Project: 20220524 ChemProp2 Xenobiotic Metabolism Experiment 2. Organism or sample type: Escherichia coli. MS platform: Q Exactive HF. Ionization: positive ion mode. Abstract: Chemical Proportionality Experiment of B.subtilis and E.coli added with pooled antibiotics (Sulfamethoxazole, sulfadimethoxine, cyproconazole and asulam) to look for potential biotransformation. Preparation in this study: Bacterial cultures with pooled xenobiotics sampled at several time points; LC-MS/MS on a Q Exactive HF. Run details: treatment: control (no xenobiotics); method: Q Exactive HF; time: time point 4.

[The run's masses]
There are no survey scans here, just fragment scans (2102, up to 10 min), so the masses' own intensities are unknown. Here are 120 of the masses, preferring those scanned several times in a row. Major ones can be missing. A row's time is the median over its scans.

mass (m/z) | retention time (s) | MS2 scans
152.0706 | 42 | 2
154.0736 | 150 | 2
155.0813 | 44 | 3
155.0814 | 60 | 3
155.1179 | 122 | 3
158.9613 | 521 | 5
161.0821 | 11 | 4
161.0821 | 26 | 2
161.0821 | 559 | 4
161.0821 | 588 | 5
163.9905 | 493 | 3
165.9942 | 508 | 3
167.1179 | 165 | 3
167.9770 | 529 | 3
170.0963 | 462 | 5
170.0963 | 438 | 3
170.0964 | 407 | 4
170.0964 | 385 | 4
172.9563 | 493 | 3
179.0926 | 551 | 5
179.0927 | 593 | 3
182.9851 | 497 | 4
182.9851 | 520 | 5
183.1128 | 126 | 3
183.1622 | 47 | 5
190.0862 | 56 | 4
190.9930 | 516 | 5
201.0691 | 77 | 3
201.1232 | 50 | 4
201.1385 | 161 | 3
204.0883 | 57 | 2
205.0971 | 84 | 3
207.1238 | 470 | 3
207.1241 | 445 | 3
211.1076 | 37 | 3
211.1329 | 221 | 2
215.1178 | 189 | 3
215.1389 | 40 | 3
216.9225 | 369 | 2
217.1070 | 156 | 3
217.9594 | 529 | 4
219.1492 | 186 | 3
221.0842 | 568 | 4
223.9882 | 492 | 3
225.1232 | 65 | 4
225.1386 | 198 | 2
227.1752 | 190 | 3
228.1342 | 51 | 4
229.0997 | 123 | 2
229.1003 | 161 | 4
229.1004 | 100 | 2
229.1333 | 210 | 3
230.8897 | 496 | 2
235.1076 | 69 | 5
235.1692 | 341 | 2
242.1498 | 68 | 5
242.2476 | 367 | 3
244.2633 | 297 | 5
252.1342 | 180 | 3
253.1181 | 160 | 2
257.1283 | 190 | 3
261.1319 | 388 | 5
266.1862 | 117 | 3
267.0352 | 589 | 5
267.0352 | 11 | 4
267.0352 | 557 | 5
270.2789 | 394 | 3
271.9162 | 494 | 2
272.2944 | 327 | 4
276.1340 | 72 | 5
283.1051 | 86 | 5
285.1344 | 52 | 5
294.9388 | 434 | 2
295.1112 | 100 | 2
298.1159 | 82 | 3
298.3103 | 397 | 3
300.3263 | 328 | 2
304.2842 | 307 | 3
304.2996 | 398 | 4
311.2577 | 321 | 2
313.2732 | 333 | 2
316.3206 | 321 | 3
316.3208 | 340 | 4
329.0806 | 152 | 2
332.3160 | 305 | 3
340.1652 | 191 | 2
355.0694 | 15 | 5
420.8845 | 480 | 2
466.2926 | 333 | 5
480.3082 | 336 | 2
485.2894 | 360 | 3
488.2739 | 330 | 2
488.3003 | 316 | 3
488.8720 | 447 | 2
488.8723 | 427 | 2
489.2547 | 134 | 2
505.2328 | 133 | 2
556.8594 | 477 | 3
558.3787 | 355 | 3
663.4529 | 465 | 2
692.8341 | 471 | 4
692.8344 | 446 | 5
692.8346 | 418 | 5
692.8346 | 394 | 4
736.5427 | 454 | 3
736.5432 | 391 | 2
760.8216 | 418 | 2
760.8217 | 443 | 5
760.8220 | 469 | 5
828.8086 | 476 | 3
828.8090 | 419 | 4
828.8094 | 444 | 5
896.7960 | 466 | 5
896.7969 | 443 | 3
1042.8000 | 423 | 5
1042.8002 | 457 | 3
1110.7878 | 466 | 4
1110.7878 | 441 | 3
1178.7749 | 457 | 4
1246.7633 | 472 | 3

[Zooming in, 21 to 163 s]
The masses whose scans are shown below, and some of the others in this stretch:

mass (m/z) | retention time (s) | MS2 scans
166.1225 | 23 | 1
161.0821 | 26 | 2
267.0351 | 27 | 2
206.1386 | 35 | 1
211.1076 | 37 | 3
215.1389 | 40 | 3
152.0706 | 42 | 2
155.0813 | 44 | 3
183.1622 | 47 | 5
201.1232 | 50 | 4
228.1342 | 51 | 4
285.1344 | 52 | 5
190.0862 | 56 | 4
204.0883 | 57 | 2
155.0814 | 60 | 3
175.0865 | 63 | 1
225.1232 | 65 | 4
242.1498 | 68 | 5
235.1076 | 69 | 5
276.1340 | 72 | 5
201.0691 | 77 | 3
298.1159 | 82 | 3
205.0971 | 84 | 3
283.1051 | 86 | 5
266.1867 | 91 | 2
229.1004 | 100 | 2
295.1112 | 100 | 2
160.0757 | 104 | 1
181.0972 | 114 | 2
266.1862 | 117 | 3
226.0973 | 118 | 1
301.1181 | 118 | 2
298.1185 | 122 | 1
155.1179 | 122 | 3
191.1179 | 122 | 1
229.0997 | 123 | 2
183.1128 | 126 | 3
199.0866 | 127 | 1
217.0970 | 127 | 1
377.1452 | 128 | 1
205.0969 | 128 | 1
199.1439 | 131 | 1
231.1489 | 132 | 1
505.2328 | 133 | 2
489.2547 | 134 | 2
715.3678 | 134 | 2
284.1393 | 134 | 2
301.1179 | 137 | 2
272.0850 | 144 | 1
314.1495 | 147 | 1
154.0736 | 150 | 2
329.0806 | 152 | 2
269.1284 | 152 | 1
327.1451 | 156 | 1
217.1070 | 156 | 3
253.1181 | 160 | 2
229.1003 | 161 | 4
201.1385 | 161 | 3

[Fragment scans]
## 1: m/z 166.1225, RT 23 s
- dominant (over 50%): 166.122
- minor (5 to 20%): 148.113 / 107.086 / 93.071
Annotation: The ion is C10H16NO+. (p = 1.00).
Annotated peaks:
  93.071 = C7H9+
  107.086 = C8H11+
  148.113 = C10H14N+
  166.122 = precursor

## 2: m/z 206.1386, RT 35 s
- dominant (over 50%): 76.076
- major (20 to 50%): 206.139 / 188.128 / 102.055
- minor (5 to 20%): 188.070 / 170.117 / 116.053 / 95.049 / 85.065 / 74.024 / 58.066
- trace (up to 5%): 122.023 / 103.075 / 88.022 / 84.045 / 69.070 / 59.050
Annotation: Dexpanthenol, C9H19NO4, [M+H]+, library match (level 2). SMILES CC(C)(CO)C(O)C(=O)NCCCO. Compound class: Lipids and lipid-like molecules > Fatty Acyls.
Annotated peaks:
  58.066 = C3H8N+
  59.050 = C3H7O+
  69.070 = C5H9+
  74.024 = C2H4NO2+
  76.076 = C3H10NO+
  84.045 = C4H6NO+
  85.065 = C5H9O+
  95.049 = C6H7O+
  102.055 = C4H8NO2+ (piece *C(=O)NCCCO)
  103.075 = C5H11O2+ (piece *C(O)C(C)(C)CO)
  170.117 = C9H16NO2+
  188.128 = C9H18NO3+
  206.139 = precursor

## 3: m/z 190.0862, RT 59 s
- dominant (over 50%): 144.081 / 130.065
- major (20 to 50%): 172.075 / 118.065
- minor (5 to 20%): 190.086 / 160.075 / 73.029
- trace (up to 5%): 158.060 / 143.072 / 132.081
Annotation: Level 3: related to the [M+H]+ ion of Indolelactic acid, O=C(O)C(O)Cc1c[nH]c2ccccc12, with -O (-15.9949 Da). 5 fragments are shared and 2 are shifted. Ion C11H12NO2+, neutral C11H11NO2. The scaffold is a hypothesis.
Annotated peaks:
  118.065 = C8H8N+
  130.065 = C9H8N+
  132.081 = C9H10N+
  144.081 = C10H10N+
  160.075 = C10H10NO+
  172.075 = C11H10NO+
  190.086 = precursor

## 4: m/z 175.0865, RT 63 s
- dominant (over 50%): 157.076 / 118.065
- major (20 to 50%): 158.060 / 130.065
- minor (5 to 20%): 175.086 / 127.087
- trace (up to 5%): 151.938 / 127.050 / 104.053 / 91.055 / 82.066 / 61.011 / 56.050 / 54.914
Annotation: The ion is C10H11N2O+. (p = 1.00).
Annotated peaks:
  91.055 = C7H7+
  118.065 = C8H8N+
  130.065 = C9H8N+
  157.076 = C10H9N2+
  158.060 = C10H8NO+
  175.086 = precursor

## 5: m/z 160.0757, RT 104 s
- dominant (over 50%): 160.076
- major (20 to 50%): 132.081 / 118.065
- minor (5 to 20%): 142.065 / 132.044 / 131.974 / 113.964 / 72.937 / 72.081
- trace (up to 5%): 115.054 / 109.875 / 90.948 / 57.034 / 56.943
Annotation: The ion is C10H10NO+. (p = 1.00).
Annotated peaks:
  57.034 = C3H5O+
  115.054 = C9H7+
  118.065 = C8H8N+
  132.044 = C8H6NO+
  132.081 = C9H10N+
  142.065 = C10H8N+
  160.076 = precursor
Candidates for C10H9NO [M+H]+, with the chance of each:
  39% Indole-3-acetaldehyde, O=CCc1c[nH]c2ccccc12
  61% other

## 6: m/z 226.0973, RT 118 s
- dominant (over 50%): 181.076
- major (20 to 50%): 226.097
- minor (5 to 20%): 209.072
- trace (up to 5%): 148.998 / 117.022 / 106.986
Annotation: C13H12N3O+; most likely C13H11N3O as [M+H]+. No structure assigned. (p = 0.89).
Annotated peaks:
  181.076 = C12H9N2+
  209.072 = C13H9N2O+
  226.097 = precursor

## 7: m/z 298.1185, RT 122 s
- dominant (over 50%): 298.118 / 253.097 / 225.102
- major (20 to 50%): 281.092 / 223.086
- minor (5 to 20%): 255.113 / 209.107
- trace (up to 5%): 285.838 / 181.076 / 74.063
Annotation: C16H16N3O3+; most likely C16H15N3O3 as [M+H]+. No structure assigned. (p = 0.92).
Annotated peaks:
  209.107 = C14H13N2+
  223.086 = C14H11N2O+
  225.102 = C14H13N2O+
  253.097 = C15H13N2O2+
  255.113 = C15H15N2O2+
  281.092 = C16H13N2O3+
  298.118 = precursor

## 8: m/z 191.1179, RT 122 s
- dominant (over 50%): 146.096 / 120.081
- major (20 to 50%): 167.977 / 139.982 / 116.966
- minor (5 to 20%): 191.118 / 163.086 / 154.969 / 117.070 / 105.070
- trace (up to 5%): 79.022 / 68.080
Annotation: The ion is C11H15N2O+. (p = 1.00).
Annotated peaks:
  105.070 = C8H9+
  117.070 = C9H9+
  120.081 = C8H10N+
  146.096 = C10H12N+
  163.086 = C9H11N2O+
  191.118 = precursor

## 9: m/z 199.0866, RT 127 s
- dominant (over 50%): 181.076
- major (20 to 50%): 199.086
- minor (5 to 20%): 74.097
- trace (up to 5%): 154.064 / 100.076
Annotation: C12H11N2O+; most likely C12H10N2O as [M+H]+. No structure assigned. (p = 1.00).
Annotated peaks:
  181.076 = C12H9N2+
  199.086 = precursor
Candidates for C12H10N2O [M+H]+, with the chance of each:
  18% OCc1nccc2c1[nH]c1ccccc12
  9% 9H-pyrido[3,4-b]indol-3-ylmethanol, OCc1cc2c(cn1)[nH]c1ccccc12
  73% other

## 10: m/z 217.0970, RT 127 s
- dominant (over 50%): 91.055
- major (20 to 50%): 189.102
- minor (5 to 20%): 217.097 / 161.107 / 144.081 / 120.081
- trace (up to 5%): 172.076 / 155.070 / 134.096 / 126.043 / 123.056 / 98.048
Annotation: The ion is C12H13N2O2+. (p = 1.00).
Annotated peaks:
  91.055 = C7H7+
  120.081 = C8H10N+
  123.056 = C6H7N2O+
  144.081 = C10H10N+
  161.107 = C10H13N2+
  189.102 = C11H13N2O+
  217.097 = precursor

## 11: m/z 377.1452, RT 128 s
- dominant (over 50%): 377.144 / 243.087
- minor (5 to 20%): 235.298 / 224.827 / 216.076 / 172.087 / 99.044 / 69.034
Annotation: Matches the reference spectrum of Riboflavin. Formula C17H20N4O6, ion [M+H]+, structure Cc1cc2nc3c(=O)[nH]c(=O)nc-3n(CC(O)C(O)C(O)CO)c2cc1C. (Organoheterocyclic compounds / Pteridines and derivatives).
Annotated peaks:
  69.034 = C4H5O+
  99.044 = C5H7O2+
  172.087 = C10H10N3+
  377.144 = precursor

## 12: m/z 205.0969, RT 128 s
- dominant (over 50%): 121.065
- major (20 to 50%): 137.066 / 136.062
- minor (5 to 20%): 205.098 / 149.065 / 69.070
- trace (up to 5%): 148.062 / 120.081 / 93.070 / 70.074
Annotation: The ion is C11H13N2O2+. (p = 0.99).
Annotated peaks:
  69.070 = C5H9+
  120.081 = C8H10N+
  121.065 = C8H9O+
  205.098 = precursor
Candidates for C11H12N2O2 [M+H]+, with the chance of each:
  44% 2-cyano-N-[2-(4-hydroxyphenyl)ethyl]acetamide, N#CCC(=O)NCCc1ccc(O)cc1
  56% other

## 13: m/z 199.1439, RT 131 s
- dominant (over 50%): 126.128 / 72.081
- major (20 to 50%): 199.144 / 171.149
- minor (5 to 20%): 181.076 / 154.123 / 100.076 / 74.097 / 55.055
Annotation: The ion is C10H19N2O2+. (p = 1.00). Class: Carboxylic acids and derivatives.
Annotated peaks:
  55.055 = C4H7+
  72.081 = C4H10N+
  74.097 = C4H12N+
  100.076 = C5H10NO+
  126.128 = C8H16N+
  154.123 = C9H16NO+
  171.149 = C9H19N2O+
  199.144 = precursor

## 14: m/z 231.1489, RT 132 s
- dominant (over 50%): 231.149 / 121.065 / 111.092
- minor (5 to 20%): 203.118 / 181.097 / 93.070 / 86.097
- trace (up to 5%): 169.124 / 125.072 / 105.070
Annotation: The ion is C14H19N2O+. (p = 0.99).
Annotated peaks:
  86.097 = C5H12N+
  93.070 = C7H9+
  105.070 = C8H9+
  111.092 = C6H11N2+
  121.065 = C8H9O+
  125.072 = C6H9N2O+
  203.118 = C12H15N2O+
  231.149 = precursor

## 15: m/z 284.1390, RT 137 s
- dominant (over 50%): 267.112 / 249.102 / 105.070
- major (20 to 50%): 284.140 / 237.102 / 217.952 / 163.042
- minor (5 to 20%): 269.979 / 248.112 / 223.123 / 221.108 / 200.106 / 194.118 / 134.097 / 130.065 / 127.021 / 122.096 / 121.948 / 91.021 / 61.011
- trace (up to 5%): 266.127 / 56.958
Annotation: The ion is C16H18N3O2+. (p = 0.97).
Annotated peaks:
  105.070 = C8H9+
  122.096 = C8H12N+
  130.065 = C9H8N+
  134.097 = C9H12N+
  200.106 = C13H14NO+
  221.108 = C15H13N2+
  223.123 = C15H15N2+
  237.102 = C15H13N2O+
  249.102 = C16H13N2O+
  267.112 = C16H15N2O2+
  284.140 = precursor

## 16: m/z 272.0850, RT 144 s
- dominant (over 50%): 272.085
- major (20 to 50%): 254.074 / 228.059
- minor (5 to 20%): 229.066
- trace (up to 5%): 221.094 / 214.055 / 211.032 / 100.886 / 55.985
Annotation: C14H14N3OS+; most likely C14H13N3OS as [M+H]+. No structure assigned. (p = 0.81).
Annotated peaks:
  211.032 = C12H7N2S+
  228.059 = C12H10N3S+
  229.066 = C12H11N3S+•
  254.074 = C14H12N3S+
  272.085 = precursor

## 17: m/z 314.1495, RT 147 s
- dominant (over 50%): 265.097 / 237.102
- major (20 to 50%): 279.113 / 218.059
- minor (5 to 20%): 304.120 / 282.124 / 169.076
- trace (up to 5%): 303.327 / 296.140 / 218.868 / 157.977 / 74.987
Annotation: Tentative composition C17H20N3O3+. (p = 0.73).
Annotated peaks:
  169.076 = C11H9N2+
  218.059 = C15H8NO+
  237.102 = C15H13N2O+
  265.097 = C16H13N2O2+
  279.113 = C17H15N2O2+
  282.124 = C16H16N3O2+
  296.140 = C17H18N3O2+

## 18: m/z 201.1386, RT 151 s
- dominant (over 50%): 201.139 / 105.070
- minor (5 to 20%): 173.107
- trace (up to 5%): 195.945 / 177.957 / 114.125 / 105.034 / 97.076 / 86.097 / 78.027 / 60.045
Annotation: The ion is C13H17N2+. (p = 0.98).
Annotated peaks:
  86.097 = C5H12N+
  97.076 = C5H9N2+
  105.070 = C8H9+
  173.107 = C11H13N2+
  201.139 = precursor

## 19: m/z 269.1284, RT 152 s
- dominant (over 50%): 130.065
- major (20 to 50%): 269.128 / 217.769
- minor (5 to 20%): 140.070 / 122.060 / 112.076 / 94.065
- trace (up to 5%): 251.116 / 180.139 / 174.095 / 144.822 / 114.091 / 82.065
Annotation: The ion is C16H17N2O2+. (p = 0.99).
Annotated peaks:
  94.065 = C6H8N+
  112.076 = C6H10NO+
  122.060 = C7H8NO+
  130.065 = C9H8N+
  140.070 = C7H10NO2+
  269.128 = precursor

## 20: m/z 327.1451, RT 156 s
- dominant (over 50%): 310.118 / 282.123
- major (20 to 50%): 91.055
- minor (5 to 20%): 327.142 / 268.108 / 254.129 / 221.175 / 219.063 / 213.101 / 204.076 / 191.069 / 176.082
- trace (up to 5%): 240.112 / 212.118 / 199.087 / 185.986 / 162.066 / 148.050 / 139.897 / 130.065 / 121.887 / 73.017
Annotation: C17H19N4O3+; most likely C17H18N4O3 as [M+H]+. No structure assigned. (p = 0.98).
Annotated peaks:
  91.055 = C7H7+
  162.066 = C8H8N3O+
  176.082 = C9H10N3O+
  191.069 = C9H9N3O2+•
  204.076 = C10H10N3O2+
  254.129 = C15H16N3O+
  268.108 = C15H14N3O2+
  282.123 = C16H16N3O2+
  310.118 = C17H16N3O3+
  327.142 = precursor

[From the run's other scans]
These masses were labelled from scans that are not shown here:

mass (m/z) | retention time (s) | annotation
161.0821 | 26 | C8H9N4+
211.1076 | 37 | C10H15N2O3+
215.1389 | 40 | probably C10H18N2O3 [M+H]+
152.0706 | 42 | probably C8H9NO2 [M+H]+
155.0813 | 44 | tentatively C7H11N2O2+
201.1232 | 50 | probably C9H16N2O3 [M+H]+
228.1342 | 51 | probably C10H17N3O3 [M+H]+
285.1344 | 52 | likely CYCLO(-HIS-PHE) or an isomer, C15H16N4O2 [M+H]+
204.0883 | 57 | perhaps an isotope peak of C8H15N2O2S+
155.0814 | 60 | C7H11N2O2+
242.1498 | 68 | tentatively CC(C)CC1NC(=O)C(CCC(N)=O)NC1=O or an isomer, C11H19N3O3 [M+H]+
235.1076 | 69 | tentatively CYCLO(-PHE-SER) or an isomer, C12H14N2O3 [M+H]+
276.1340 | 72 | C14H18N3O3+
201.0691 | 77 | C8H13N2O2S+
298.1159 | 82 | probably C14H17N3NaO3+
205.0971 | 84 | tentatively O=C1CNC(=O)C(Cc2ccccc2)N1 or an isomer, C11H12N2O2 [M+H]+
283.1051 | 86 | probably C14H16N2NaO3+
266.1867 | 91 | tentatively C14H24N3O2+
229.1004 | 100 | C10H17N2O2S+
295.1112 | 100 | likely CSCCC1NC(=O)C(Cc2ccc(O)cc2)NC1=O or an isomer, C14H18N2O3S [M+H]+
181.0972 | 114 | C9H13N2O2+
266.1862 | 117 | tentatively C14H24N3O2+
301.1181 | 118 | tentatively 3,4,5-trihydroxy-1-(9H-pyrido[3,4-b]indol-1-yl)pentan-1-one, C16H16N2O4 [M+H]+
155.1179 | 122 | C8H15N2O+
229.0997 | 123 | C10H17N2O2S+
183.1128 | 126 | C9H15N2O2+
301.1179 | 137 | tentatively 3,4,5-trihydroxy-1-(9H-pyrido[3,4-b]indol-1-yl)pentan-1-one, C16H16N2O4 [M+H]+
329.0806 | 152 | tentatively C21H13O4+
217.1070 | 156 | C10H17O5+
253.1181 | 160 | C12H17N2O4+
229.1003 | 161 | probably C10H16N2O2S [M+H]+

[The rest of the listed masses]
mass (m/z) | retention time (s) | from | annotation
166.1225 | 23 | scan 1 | C10H16NO+
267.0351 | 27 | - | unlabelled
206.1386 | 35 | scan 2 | putatively Dexpanthenol, C9H19NO4 [M+H]+
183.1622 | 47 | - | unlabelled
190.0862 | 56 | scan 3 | probably C11H11NO2 [M+H]+
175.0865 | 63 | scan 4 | C10H11N2O+
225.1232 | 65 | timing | probably [M+H-NH3]+ of the molecule that gives 242.1498 (tentatively CC(C)CC1NC(=O)C(CCC(N)=O)NC1=O or an isomer)
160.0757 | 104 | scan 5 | C10H10NO+
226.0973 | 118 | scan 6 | probably C13H11N3O [M+H]+
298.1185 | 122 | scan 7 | probably C16H15N3O3 [M+H]+
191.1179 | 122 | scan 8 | C11H15N2O+
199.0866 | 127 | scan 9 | probably C12H10N2O [M+H]+
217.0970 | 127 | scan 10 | C12H13N2O2+
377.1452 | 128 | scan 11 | putatively Riboflavin, C17H20N4O6 [M+H]+
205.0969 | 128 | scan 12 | C11H13N2O2+
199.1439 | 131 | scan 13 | C10H19N2O2+
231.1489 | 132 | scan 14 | C14H19N2O+
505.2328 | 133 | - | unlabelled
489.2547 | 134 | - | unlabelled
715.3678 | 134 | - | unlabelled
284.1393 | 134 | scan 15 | C16H18N3O2+
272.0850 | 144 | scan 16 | probably C14H13N3OS [M+H]+
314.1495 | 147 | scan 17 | tentatively C17H20N3O3+
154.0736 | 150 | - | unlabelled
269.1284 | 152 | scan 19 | C16H17N2O2+
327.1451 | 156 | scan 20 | probably C17H18N4O3 [M+H]+
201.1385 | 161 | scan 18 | C13H17N2+

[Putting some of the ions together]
- At 68 s, 2 masses probably come from one molecule, tentatively CC(C)CC1NC(=O)C(CCC(N)=O)NC1=O or an isomer (C11H19N3O3): 242.1498 [M+H]+ and 225.1232 [M+H-NH3]+.